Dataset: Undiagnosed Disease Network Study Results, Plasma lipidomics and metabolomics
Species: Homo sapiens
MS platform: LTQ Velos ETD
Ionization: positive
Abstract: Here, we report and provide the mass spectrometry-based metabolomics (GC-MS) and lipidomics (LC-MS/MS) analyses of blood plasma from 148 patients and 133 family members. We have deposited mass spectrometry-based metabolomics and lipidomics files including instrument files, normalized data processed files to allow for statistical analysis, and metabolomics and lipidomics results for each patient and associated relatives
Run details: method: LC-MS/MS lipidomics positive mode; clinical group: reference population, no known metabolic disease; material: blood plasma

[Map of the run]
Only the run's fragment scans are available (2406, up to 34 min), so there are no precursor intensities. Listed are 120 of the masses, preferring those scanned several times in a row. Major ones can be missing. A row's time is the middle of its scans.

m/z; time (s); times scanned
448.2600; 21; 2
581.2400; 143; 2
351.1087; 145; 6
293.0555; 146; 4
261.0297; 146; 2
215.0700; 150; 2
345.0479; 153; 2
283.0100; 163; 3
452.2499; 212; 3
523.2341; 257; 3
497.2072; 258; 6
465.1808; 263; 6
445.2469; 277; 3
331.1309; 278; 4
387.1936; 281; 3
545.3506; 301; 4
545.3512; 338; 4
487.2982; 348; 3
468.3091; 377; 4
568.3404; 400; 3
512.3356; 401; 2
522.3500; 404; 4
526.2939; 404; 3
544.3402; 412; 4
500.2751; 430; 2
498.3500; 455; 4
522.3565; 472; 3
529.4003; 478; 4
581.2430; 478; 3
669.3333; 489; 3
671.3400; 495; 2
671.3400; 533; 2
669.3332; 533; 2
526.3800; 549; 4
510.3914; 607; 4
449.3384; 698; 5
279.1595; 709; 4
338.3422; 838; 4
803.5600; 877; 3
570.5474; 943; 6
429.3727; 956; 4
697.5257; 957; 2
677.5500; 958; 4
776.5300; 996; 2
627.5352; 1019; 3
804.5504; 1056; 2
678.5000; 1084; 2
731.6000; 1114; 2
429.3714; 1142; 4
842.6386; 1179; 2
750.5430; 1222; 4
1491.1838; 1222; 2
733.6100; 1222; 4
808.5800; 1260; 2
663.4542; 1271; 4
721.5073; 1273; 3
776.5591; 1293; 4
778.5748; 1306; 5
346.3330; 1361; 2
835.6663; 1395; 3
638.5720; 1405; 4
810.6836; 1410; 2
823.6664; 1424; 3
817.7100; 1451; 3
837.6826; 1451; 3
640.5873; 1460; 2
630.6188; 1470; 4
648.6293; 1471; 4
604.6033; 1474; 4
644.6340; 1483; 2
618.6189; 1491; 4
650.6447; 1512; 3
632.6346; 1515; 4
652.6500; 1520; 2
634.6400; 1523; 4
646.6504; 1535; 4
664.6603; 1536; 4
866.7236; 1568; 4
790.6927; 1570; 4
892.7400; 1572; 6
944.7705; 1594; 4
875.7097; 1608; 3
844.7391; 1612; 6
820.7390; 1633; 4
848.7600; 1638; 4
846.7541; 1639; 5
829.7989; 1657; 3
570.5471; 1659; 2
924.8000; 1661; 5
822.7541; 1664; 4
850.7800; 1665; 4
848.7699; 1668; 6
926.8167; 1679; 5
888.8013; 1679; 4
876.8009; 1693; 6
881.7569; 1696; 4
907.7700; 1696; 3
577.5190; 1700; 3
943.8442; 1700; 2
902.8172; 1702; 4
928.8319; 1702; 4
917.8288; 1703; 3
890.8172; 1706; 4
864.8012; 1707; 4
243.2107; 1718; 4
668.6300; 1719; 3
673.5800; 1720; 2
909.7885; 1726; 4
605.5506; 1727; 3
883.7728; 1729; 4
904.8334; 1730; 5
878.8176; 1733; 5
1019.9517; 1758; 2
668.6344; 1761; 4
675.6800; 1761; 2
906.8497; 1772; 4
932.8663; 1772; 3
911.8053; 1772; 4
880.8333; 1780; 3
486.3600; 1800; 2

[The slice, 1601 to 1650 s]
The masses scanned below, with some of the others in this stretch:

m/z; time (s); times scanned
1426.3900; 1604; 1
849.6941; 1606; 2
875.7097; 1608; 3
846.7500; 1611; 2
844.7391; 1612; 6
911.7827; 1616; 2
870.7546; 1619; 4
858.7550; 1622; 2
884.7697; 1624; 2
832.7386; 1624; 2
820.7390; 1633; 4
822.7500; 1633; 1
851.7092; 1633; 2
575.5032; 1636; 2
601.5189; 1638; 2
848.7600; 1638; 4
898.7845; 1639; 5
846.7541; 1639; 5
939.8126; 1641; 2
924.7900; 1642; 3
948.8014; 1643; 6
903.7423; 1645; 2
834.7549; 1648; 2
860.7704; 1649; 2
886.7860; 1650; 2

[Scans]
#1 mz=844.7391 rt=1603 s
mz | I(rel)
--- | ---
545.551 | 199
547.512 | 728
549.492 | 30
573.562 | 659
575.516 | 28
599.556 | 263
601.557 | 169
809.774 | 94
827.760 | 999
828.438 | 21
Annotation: Ion formula probably C53H98NO6+. This scan alone may not settle the call.
Annotated peaks: 601.557 = C40H73O3+ | 573.562 = C39H73O2+ | 547.512 = C36H67O3+

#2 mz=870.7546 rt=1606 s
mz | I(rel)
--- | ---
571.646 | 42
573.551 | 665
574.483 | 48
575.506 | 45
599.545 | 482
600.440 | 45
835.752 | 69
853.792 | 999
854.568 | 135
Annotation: Ion formula C55H100NO6+; adduct and structure open. This scan alone may not settle the call.

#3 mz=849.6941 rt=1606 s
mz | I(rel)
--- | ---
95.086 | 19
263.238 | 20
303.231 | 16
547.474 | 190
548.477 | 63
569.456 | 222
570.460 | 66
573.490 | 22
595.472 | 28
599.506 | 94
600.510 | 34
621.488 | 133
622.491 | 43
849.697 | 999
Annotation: Ion formula probably C53H94NaO6+.
Annotated peaks: 849.697 = precursor | 621.488 = C39H66NaO4+ | 599.506 = C39H67O4+ | 573.490 = C37H65O4+ | 547.474 = C35H63O4+ | 303.231 = C18H32NaO2+ | 263.238 = C18H31O+ | 95.086 = C7H11+

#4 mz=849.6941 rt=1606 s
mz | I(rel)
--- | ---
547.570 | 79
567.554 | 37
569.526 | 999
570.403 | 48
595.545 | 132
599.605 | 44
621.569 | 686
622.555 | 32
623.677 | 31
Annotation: Ion formula probably C53H94NaO6+.
Annotated peaks: 569.526 = C37H70NaO2+

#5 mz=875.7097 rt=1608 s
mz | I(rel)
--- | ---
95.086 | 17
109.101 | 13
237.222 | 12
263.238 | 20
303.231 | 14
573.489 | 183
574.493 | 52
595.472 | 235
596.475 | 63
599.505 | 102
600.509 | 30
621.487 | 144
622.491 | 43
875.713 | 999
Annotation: Ion formula probably C55H96NaO6+.
Annotated peaks: 875.713 = precursor | 599.505 = C39H67O4+ | 573.489 = C37H65O4+ | 303.231 = C18H32NaO2+ | 263.238 = C18H31O+ | 237.222 = C16H29O+ | 109.101 = C8H13+ | 95.086 = C7H11+

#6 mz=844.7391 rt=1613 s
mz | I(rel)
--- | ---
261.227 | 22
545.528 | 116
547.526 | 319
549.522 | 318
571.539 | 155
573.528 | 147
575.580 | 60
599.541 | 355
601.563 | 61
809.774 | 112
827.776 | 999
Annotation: Ion formula probably C53H98NO6+.

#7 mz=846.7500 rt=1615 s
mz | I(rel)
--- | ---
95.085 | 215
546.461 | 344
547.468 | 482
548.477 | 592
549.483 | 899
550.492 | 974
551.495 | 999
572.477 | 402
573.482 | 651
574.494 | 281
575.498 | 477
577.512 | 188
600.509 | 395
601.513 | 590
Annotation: Ion formula C53H100NO6+; adduct and structure open. This scan alone may not settle the call.

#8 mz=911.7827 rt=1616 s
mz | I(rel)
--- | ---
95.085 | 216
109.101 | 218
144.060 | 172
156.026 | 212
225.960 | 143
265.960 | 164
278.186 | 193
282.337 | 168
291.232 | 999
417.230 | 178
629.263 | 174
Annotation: Ion formula probably C57H103N2O6+. This ion alone may not settle the call.
Annotated peaks: 291.232 = C19H31O2+ | 109.101 = C8H13+ | 95.085 = C7H11+

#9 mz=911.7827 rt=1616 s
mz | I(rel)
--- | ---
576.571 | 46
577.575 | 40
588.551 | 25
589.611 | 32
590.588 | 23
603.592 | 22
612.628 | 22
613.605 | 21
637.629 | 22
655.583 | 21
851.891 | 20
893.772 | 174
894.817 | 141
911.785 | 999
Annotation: Ion formula probably C57H103N2O6+. This ion alone may not settle the call.
Annotated peaks: 911.785 = precursor | 893.772 = C57H101N2O5+ | 637.629 = C45H81O+ | 613.605 = C41H77N2O+ | 612.628 = C39H82NO3+ | 590.588 = C39H76NO2+ | 588.551 = C42H70N+ | 576.571 = C38H74NO2+

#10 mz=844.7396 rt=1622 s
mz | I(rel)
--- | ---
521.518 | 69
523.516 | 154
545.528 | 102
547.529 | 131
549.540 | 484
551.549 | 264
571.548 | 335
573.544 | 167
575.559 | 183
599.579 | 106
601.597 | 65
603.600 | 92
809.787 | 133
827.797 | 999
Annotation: Ion formula C53H98NO6+; adduct and structure open. This scan alone may not settle the call.

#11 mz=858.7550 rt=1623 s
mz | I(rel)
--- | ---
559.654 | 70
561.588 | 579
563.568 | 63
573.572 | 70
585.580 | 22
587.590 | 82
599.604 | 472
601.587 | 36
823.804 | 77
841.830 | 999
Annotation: Ion formula probably C54H100NO6+.

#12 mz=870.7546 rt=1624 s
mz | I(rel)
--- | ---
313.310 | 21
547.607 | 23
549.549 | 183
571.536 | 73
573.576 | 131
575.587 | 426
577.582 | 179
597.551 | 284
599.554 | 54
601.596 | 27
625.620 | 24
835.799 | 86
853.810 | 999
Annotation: Ion formula probably C55H100NO6+.

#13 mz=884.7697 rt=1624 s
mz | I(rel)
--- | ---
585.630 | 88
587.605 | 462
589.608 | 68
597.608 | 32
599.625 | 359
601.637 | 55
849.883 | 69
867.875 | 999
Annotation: Ion formula C56H102NO6+; adduct and structure open. This scan alone may not settle the call. Much of the strong signal is not assigned to this ion.

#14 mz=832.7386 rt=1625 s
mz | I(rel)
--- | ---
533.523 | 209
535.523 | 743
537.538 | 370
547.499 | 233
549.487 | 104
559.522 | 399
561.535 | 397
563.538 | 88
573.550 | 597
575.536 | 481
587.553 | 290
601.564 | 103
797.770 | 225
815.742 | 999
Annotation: Ion formula probably C52H98NO6+.

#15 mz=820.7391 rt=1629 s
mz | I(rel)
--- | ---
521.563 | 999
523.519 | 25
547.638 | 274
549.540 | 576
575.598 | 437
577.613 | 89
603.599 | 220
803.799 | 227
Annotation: Ion formula probably C51H98NO6+. This scan alone may not settle the call.

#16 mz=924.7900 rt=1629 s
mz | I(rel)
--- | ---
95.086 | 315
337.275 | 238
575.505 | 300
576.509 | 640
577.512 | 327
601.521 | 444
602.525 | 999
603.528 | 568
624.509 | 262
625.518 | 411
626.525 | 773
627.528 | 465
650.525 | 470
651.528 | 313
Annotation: Ion formula probably C59H104NO6+.

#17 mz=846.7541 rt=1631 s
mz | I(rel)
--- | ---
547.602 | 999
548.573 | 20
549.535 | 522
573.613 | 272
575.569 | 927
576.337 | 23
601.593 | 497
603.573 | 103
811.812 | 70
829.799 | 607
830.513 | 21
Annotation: Ion formula probably C53H100NO6+.

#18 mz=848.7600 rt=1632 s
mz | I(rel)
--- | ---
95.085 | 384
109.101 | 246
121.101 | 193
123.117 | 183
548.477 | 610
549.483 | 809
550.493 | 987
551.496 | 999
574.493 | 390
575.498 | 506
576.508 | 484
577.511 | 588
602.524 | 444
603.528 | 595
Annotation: Ion formula probably C53H100NO6+. The selected precursor is its M+2 isotope peak.

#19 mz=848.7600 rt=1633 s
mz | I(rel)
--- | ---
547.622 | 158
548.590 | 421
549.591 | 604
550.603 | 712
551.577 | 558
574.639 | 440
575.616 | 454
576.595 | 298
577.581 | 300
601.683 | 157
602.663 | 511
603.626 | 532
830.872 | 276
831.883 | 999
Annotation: Ion formula probably C53H100NO6+. The selected precursor is its M+2 isotope peak.

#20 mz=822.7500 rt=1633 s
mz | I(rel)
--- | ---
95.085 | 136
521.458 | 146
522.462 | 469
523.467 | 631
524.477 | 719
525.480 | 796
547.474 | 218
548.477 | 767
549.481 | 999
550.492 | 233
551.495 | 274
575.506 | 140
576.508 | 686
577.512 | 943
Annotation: Ion formula probably C51H100NO6+. This scan alone may not settle the call.

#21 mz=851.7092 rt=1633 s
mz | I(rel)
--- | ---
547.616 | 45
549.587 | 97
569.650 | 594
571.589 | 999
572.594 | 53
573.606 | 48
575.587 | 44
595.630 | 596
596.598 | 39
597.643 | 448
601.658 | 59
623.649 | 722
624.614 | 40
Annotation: Ion formula C53H96NaO6+; adduct and structure open. This scan alone may not settle the call.

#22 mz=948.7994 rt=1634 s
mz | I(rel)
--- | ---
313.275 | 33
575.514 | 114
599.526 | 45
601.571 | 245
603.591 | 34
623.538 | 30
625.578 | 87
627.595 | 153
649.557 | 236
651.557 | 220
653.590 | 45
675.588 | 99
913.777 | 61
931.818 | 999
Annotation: Ion formula probably C61H106NO6+. Much of the strong signal is not assigned to this ion.

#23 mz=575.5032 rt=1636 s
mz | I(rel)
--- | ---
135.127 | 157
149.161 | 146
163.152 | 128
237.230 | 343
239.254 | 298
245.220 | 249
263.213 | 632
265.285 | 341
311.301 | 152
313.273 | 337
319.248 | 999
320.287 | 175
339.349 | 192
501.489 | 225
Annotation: Ion formula C37H67O4+; adduct and structure open. This scan alone may not settle the call.

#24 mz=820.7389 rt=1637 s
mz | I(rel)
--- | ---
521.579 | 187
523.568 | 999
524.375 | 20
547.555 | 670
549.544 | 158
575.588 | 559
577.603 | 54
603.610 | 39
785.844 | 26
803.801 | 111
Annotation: Ion formula C51H98NO6+; adduct and structure open. This scan alone may not settle the call.

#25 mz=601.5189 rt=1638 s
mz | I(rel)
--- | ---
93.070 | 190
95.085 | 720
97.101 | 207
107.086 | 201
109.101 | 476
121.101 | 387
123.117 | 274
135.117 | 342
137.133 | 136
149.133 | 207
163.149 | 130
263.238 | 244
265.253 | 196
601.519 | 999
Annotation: Ion formula probably C39H69O4+.
Annotated peaks: 601.519 = precursor | 265.253 = C18H33O+ | 263.238 = C18H31O+ | 163.149 = C12H19+ | 149.133 = C11H17+ | 137.133 = C10H17+ | 135.117 = C10H15+ | 123.117 = C9H15+ | 121.101 = C9H13+ | 109.101 = C8H13+ | 107.086 = C8H11+ | 97.101 = C7H13+ | 95.085 = C7H11+ | 93.070 = C7H9+

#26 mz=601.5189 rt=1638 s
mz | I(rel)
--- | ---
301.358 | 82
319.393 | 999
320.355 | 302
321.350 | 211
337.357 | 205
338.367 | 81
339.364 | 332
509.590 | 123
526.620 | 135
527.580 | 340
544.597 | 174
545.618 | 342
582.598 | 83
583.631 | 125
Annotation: Ion formula probably C39H69O4+. This scan alone may not settle the call.

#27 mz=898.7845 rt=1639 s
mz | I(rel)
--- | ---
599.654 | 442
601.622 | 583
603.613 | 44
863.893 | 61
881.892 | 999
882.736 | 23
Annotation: Ion formula probably C57H104NO6+. This scan alone may not settle the call.

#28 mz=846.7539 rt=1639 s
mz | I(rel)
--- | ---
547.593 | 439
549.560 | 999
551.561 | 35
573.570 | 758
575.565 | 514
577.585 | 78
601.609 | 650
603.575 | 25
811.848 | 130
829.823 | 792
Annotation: Ion formula probably C53H100NO6+.

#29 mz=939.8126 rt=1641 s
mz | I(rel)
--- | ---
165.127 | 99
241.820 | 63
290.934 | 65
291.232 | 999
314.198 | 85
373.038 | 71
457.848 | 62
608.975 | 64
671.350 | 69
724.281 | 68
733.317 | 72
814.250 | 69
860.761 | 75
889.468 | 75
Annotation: Ion formula probably C59H107N2O6+. This ion alone may not settle the call.
Annotated peaks: 314.198 = C16H28NO5+ | 291.232 = C19H31O2+ | 165.127 = C11H17O+

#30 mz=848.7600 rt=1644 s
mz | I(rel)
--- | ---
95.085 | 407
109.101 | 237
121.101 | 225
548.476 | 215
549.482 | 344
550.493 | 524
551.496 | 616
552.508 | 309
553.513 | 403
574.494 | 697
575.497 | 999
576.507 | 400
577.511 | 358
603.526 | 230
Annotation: Ion formula C53H100NO6+; adduct and structure open. The selected precursor is its M+2 isotope peak.

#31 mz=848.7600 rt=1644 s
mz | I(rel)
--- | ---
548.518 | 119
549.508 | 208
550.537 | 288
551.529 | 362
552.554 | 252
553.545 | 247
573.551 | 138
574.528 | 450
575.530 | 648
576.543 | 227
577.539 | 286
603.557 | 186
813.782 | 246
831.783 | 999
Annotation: Ion formula probably C53H100NO6+. The selected precursor is its M+2 isotope peak.

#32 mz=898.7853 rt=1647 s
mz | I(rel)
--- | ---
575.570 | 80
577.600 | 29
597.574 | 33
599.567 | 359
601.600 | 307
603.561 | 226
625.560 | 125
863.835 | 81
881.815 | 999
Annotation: Ion formula probably C57H104NO6+.

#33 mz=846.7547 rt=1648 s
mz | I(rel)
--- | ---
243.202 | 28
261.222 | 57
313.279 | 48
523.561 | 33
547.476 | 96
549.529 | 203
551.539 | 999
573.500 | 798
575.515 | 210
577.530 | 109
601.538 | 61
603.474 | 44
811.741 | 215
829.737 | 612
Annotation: Ion formula C53H100NO6+; adduct and structure open.

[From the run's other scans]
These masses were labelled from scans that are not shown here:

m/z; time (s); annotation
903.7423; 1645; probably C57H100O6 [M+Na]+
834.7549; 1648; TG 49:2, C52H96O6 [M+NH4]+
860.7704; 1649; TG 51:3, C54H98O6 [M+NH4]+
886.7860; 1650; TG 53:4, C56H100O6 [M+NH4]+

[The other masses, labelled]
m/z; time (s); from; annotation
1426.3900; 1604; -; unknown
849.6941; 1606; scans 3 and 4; tentatively C53H94NaO6+
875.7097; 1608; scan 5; tentatively C55H96NaO6+
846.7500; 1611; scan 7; probably C53H100NO6+
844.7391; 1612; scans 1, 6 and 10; tentatively C53H98NO6+
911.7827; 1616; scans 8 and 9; tentatively C57H103N2O6+
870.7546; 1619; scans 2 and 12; probably C55H100NO6+
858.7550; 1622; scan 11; tentatively C54H100NO6+
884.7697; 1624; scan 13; probably C56H102NO6+ (the spectrum may be mixed)
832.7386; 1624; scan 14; tentatively C52H98NO6+
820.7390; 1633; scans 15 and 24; tentatively C51H98NO6+
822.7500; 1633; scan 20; tentatively C51H100NO6+
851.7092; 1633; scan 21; probably C53H96NaO6+
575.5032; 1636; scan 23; probably C37H67O4+
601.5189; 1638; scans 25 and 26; tentatively C39H69O4+
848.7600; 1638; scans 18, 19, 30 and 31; perhaps an isotope peak of C53H100NO6+
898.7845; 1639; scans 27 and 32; tentatively C57H104NO6+
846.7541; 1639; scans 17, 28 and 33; tentatively C53H100NO6+
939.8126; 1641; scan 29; tentatively C59H107N2O6+
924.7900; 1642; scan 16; perhaps an isotope peak of C59H104NO6+
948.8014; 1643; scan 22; tentatively C61H106NO6+ (the spectrum may be mixed)